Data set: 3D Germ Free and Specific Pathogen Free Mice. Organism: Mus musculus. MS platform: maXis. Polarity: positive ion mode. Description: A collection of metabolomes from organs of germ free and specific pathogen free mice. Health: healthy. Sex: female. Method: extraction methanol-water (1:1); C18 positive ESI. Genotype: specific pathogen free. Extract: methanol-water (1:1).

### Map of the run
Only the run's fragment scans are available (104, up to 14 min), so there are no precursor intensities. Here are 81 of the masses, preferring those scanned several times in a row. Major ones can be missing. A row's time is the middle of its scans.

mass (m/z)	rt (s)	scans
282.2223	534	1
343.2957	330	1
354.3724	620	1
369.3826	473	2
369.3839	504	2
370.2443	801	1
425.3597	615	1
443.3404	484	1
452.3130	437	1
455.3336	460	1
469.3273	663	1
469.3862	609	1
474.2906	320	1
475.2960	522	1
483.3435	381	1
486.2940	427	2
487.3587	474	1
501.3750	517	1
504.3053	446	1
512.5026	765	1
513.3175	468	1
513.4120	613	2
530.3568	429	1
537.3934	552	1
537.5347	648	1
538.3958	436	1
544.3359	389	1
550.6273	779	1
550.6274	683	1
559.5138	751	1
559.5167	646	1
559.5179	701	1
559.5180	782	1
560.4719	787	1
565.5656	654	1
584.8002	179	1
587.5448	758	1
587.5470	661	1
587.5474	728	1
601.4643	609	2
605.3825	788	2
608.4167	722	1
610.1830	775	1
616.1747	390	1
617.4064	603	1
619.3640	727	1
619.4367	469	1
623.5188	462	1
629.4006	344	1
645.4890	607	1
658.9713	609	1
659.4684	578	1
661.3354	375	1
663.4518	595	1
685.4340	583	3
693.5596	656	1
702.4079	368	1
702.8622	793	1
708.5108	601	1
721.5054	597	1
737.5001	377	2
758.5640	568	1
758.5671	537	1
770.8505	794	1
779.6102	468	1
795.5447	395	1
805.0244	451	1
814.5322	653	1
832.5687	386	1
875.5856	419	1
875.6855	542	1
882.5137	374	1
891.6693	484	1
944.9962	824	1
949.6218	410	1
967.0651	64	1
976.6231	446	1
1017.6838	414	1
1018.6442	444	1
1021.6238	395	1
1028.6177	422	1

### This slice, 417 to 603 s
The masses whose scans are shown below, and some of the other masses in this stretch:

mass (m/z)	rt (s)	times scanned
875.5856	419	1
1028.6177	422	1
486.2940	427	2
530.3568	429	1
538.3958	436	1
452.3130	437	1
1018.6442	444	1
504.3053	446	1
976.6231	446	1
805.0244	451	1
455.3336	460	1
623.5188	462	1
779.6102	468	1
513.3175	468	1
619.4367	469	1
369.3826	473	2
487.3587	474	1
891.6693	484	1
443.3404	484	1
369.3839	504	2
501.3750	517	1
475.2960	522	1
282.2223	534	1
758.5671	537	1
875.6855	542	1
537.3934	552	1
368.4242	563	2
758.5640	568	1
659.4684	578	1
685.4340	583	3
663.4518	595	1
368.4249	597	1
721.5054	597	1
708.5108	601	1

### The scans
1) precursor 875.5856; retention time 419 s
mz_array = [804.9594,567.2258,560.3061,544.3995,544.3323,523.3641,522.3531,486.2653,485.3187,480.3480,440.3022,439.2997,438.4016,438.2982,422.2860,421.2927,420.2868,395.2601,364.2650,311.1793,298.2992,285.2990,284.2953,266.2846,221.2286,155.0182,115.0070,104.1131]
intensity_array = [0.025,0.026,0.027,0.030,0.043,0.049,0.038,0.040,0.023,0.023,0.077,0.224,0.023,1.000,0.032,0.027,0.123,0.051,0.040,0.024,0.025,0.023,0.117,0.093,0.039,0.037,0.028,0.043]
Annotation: Ion formula probably C42H89N2O12P2+. This ion alone may not settle the call.
Fragment ions: m/z 420.2868 C21H43NO5P+; m/z 364.2650 C25H34NO+; m/z 284.2953 C18H38NO+; m/z 266.2846 C18H36N+

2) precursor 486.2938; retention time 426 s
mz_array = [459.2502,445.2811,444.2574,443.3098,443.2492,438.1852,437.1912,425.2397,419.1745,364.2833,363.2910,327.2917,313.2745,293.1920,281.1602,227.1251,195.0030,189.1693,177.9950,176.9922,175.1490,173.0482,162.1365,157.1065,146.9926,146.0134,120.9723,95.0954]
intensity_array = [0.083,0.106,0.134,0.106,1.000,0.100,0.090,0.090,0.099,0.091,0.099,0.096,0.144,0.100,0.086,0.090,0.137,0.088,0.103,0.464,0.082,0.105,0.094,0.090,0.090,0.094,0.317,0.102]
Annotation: Ion formula probably C23H46NNaO6P+.

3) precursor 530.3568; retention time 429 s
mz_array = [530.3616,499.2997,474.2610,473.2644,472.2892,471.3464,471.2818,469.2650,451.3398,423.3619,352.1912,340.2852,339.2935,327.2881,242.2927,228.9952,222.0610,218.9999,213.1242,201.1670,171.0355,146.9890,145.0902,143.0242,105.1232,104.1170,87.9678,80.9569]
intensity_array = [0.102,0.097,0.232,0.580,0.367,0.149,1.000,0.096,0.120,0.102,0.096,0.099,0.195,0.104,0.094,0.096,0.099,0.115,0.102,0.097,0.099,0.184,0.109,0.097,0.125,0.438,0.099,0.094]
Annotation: Ion formula probably C26H54NNaO6P+.

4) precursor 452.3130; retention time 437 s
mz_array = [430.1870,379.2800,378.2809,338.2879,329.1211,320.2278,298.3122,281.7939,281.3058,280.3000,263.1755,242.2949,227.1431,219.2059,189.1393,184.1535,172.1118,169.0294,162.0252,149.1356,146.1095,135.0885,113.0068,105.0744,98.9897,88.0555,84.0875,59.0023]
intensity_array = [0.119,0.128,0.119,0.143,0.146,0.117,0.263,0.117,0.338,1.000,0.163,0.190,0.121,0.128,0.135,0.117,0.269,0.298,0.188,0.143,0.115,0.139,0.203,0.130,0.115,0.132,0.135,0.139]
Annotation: Ion formula probably C22H47NO6P+. This scan alone may not settle the call.

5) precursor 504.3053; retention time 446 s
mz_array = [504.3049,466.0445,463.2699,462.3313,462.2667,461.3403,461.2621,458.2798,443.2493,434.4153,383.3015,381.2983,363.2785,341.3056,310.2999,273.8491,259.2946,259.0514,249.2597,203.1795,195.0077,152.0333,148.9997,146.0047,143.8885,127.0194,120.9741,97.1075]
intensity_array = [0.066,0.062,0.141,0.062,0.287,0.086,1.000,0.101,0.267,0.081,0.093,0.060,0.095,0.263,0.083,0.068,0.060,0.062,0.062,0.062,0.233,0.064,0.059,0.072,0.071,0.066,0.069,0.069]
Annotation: Probably LPE 18:0, C23H48NO7P, as [M+Na]+.
Fragment ions: m/z 504.3049 C23H48NNaO7P+ precursor; m/z 461.2621 C21H43NaO7P+ (loss of C2H5N); m/z 381.2983 C21H42NaO4+; m/z 341.3056 C21H41O3+; m/z 203.1795 C15H23+; m/z 152.0333 C7H6NO3+

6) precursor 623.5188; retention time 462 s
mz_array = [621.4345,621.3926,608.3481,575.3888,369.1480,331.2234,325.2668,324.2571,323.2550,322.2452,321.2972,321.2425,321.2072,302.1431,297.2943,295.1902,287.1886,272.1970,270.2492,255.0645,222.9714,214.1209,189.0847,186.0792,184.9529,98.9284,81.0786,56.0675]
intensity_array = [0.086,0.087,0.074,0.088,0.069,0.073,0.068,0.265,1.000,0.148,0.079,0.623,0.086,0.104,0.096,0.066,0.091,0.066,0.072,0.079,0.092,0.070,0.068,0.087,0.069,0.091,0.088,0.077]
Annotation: Composition C36H72NaO6+; not identified further. This scan alone may not settle the call.
Fragment ions: m/z 323.2550 C18H36NaO3+; m/z 321.2425 C20H33O3+

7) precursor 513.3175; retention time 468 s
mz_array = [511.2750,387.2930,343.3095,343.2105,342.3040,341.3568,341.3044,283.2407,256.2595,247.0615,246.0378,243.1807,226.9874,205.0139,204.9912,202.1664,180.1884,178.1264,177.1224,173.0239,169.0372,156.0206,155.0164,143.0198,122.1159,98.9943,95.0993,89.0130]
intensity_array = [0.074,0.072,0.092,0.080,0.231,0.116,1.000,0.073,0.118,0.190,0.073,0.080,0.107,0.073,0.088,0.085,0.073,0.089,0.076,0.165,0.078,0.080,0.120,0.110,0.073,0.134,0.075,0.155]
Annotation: A weak lead: LPG 18:0, C24H49O9P, [M+H]+.
Fragment ions: m/z 341.3044 C21H41O3+; m/z 283.2407 C21H31+

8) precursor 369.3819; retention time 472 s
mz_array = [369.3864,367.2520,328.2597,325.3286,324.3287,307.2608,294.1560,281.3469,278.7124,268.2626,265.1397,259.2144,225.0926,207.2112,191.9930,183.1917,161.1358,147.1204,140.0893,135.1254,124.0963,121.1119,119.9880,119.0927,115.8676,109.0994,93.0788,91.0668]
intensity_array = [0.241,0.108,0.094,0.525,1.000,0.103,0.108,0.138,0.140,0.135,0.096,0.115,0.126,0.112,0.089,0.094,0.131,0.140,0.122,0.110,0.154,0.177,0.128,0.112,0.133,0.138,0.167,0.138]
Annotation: Composition C23H49N2O+; not identified further. This scan alone may not settle the call. Some main peaks are unassigned, so the spectrum may be mixed.

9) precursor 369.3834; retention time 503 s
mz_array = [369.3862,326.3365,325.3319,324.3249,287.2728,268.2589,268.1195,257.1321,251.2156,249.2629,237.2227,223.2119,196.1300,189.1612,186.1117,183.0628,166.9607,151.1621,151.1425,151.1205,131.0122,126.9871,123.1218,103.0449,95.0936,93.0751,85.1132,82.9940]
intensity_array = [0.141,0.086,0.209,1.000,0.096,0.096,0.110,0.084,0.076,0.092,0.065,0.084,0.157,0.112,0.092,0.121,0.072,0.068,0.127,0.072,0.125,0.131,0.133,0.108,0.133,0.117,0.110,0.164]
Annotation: C23H49N2O+; most likely C23H48N2O as [M+H]+. No structure assigned.

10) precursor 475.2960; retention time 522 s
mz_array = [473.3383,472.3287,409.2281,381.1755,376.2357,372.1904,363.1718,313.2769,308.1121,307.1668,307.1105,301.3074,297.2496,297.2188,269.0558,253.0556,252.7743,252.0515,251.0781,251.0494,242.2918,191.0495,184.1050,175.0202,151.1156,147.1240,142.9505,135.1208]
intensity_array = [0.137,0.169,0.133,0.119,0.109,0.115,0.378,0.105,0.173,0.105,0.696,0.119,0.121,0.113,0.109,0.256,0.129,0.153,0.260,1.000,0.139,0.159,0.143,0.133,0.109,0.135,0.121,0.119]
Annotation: C28H44O4P+; most likely C28H43O4P as [M+H]+. No structure assigned. Some main peaks are unassigned, so the spectrum may be mixed.

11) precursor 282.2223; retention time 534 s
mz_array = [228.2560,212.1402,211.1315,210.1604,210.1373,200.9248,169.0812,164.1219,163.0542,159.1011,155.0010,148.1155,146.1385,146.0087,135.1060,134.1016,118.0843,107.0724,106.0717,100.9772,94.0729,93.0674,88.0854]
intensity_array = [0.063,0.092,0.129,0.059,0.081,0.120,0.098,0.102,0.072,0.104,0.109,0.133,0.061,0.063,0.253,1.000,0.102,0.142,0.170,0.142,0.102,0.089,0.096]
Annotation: Ion formula probably C20H28N+. Some main peaks are unassigned, so the spectrum may be mixed.

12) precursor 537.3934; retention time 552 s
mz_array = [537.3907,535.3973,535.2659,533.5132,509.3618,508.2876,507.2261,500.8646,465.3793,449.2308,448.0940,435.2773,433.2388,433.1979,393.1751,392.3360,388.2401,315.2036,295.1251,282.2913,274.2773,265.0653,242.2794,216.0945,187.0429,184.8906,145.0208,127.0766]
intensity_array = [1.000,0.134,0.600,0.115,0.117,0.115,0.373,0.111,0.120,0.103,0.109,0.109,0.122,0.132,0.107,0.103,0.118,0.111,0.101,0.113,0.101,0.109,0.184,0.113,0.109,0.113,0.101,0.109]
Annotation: Ion formula probably C35H53O4+. Some main peaks are unassigned, so the spectrum may be mixed.

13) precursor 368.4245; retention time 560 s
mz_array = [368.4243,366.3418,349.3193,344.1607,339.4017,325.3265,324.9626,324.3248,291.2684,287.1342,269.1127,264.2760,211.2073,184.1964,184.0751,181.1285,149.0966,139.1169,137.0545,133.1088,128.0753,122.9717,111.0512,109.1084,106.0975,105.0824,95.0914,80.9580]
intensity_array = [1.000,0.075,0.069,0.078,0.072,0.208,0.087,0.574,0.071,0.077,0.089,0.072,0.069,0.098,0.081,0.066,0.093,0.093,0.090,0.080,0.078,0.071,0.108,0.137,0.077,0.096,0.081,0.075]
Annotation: Ion formula probably C25H54N+. Some main peaks are unassigned, so the spectrum may be mixed.

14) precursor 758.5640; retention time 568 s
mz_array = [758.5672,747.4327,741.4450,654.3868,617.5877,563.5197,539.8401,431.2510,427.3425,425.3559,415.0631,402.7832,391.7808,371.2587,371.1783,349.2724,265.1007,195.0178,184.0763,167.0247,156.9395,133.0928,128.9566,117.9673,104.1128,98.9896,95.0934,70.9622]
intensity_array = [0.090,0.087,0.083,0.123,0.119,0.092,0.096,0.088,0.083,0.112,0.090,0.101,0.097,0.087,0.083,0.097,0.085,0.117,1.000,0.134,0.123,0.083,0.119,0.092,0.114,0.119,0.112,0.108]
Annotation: Probably PC 34:2, C42H80NO8P, as [M+H]+. This scan alone may not settle the call.
Fragment ions: m/z 758.5672 C42H81NO8P+ precursor; m/z 617.5877 C41H77O3+; m/z 427.3425 C25H47O5+; m/z 371.2587 C24H35O3+; m/z 349.2724 C22H37O3+; m/z 184.0763 C12H10NO+

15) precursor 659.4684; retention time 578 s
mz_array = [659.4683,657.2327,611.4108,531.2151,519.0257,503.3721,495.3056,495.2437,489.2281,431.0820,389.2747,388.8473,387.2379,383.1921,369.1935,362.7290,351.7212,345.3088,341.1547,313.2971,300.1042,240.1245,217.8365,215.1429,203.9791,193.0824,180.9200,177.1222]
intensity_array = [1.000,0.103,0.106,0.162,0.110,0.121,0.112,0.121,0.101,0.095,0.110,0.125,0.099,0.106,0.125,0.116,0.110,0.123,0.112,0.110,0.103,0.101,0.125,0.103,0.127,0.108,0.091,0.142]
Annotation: Ion formula probably C34H68NaO10+. This ion alone may not settle the call.

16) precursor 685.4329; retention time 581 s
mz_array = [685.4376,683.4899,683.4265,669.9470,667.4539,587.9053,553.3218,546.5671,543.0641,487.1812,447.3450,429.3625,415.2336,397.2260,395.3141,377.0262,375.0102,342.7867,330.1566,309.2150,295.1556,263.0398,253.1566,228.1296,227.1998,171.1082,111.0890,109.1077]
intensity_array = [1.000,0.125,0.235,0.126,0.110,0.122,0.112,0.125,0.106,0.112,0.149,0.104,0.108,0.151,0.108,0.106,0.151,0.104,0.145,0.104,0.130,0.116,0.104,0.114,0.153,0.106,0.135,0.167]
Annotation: Ion formula probably C42H63NaO4P+. This ion alone may not settle the call.

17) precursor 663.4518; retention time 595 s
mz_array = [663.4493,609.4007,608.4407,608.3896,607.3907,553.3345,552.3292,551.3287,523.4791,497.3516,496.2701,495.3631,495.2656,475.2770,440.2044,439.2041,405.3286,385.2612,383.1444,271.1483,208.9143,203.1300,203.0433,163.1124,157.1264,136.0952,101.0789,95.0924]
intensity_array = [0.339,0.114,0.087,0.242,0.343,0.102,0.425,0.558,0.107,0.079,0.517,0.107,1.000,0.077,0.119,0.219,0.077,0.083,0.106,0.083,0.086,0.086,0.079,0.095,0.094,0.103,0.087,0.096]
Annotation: Likely Tris(2,4-di-tert-butylphenyl)phosphate, CC(C)(C)c1ccc(OP(=O)(Oc2ccc(C(C)(C)C)cc2C(C)(C)C)Oc2ccc(C(C)(C)C)cc2C(C)(C)C)c(C(C)(C)C)c1 (C42H63O4P, [M+H]+). Likely class: Organic phosphoric acids and derivatives.
Fragment ions: m/z 663.4493 C42H64O4P+ precursor; m/z 607.3907 C38H56O4P+ (loss of C4H8); m/z 551.3287 C34H48O4P+; m/z 495.3631 C36H47O+; m/z 495.2656 C30H40O4P+; m/z 439.2041 C26H32O4P+; m/z 271.1483 C21H19+; m/z 163.1124 C11H15O+
Chance of each structure for C42H63O4P [M+H]+: Tris(2,4-di-tert-butylphenyl)phosphate, CC(C)(C)c1ccc(OP(=O)(Oc2ccc(C(C)(C)C)cc2C(C)(C)C)Oc2ccc(C(C)(C)C)cc2C(C)(C)C)c(C(C)(C)C)c1, p=78%; none of these, p=22%

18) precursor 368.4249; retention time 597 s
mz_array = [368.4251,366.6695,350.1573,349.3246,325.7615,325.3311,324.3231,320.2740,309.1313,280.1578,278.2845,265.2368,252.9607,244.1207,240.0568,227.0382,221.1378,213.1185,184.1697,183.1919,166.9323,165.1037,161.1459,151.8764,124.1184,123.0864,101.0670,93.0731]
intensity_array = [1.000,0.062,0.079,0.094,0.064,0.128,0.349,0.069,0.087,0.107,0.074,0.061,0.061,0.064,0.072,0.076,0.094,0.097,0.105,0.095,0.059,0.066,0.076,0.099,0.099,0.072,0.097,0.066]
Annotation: Ion formula probably C25H54N+.

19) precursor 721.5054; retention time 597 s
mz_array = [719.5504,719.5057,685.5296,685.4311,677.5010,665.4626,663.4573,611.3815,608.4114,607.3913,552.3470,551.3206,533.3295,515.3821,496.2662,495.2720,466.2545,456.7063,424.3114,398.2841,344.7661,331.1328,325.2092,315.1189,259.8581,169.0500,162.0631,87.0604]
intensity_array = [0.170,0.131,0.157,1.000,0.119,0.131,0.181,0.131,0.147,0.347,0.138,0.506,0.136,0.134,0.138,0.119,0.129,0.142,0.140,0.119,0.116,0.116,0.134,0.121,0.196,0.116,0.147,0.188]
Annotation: Ion formula probably C44H70N2O4P+. This ion alone may not settle the call.

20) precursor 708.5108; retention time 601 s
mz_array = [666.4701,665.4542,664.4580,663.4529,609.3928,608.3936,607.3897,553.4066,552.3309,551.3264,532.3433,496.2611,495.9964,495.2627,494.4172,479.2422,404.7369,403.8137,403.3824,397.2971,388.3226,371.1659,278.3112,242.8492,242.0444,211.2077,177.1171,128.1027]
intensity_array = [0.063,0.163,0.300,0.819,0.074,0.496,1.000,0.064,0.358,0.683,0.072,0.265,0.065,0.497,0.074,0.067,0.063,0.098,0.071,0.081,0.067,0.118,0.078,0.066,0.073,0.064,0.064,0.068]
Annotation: Ion formula probably C49H67NNaO+. This scan alone may not settle the call.
Fragment ions: m/z 665.4542 C46H60NNaO+•; m/z 663.4529 C47H60NaO+ (loss of C2H7N); m/z 607.3897 C43H52NaO+; m/z 551.3264 C39H44NaO+; m/z 496.2611 C34H35NNaO+; m/z 495.2627 C35H36NaO+

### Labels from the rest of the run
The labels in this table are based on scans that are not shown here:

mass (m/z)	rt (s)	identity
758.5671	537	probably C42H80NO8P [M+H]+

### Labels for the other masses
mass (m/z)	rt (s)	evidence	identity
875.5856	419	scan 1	tentatively C42H89N2O12P2+
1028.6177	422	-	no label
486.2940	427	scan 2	tentatively C23H46NNaO6P+
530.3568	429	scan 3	tentatively C26H54NNaO6P+
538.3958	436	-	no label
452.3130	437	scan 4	tentatively C22H47NO6P+
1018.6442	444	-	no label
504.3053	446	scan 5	likely LPE 18:0, C23H48NO7P [M+Na]+
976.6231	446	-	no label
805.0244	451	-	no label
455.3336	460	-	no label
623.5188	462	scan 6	probably C36H72NaO6+
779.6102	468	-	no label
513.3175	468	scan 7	tentatively LPG 18:0, C24H49O9P [M+H]+
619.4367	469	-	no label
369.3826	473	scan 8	probably C23H49N2O+ (the spectrum may be mixed)
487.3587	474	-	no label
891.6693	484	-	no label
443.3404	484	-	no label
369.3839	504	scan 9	probably C23H48N2O [M+H]+
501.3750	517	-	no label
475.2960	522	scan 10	probably C28H43O4P [M+H]+ (the spectrum may be mixed)
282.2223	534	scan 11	tentatively C20H28N+ (the spectrum may be mixed)
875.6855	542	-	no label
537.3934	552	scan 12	tentatively C35H53O4+ (the spectrum may be mixed)
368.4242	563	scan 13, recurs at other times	tentatively C25H54N+ (the spectrum may be mixed) (perhaps background, or a peak's tail)
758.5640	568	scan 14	likely PC 34:2, C42H80NO8P [M+H]+
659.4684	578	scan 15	tentatively C34H68NaO10+
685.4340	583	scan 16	tentatively C42H63NaO4P+
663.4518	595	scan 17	likely Tris(2,4-di-tert-butylphenyl)phosphate, C42H63O4P [M+H]+, usually a lab contaminant
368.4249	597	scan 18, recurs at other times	tentatively C25H54N+ (perhaps background, or a peak's tail)
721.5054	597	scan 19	tentatively C44H70N2O4P+
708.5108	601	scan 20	tentatively C49H67NNaO+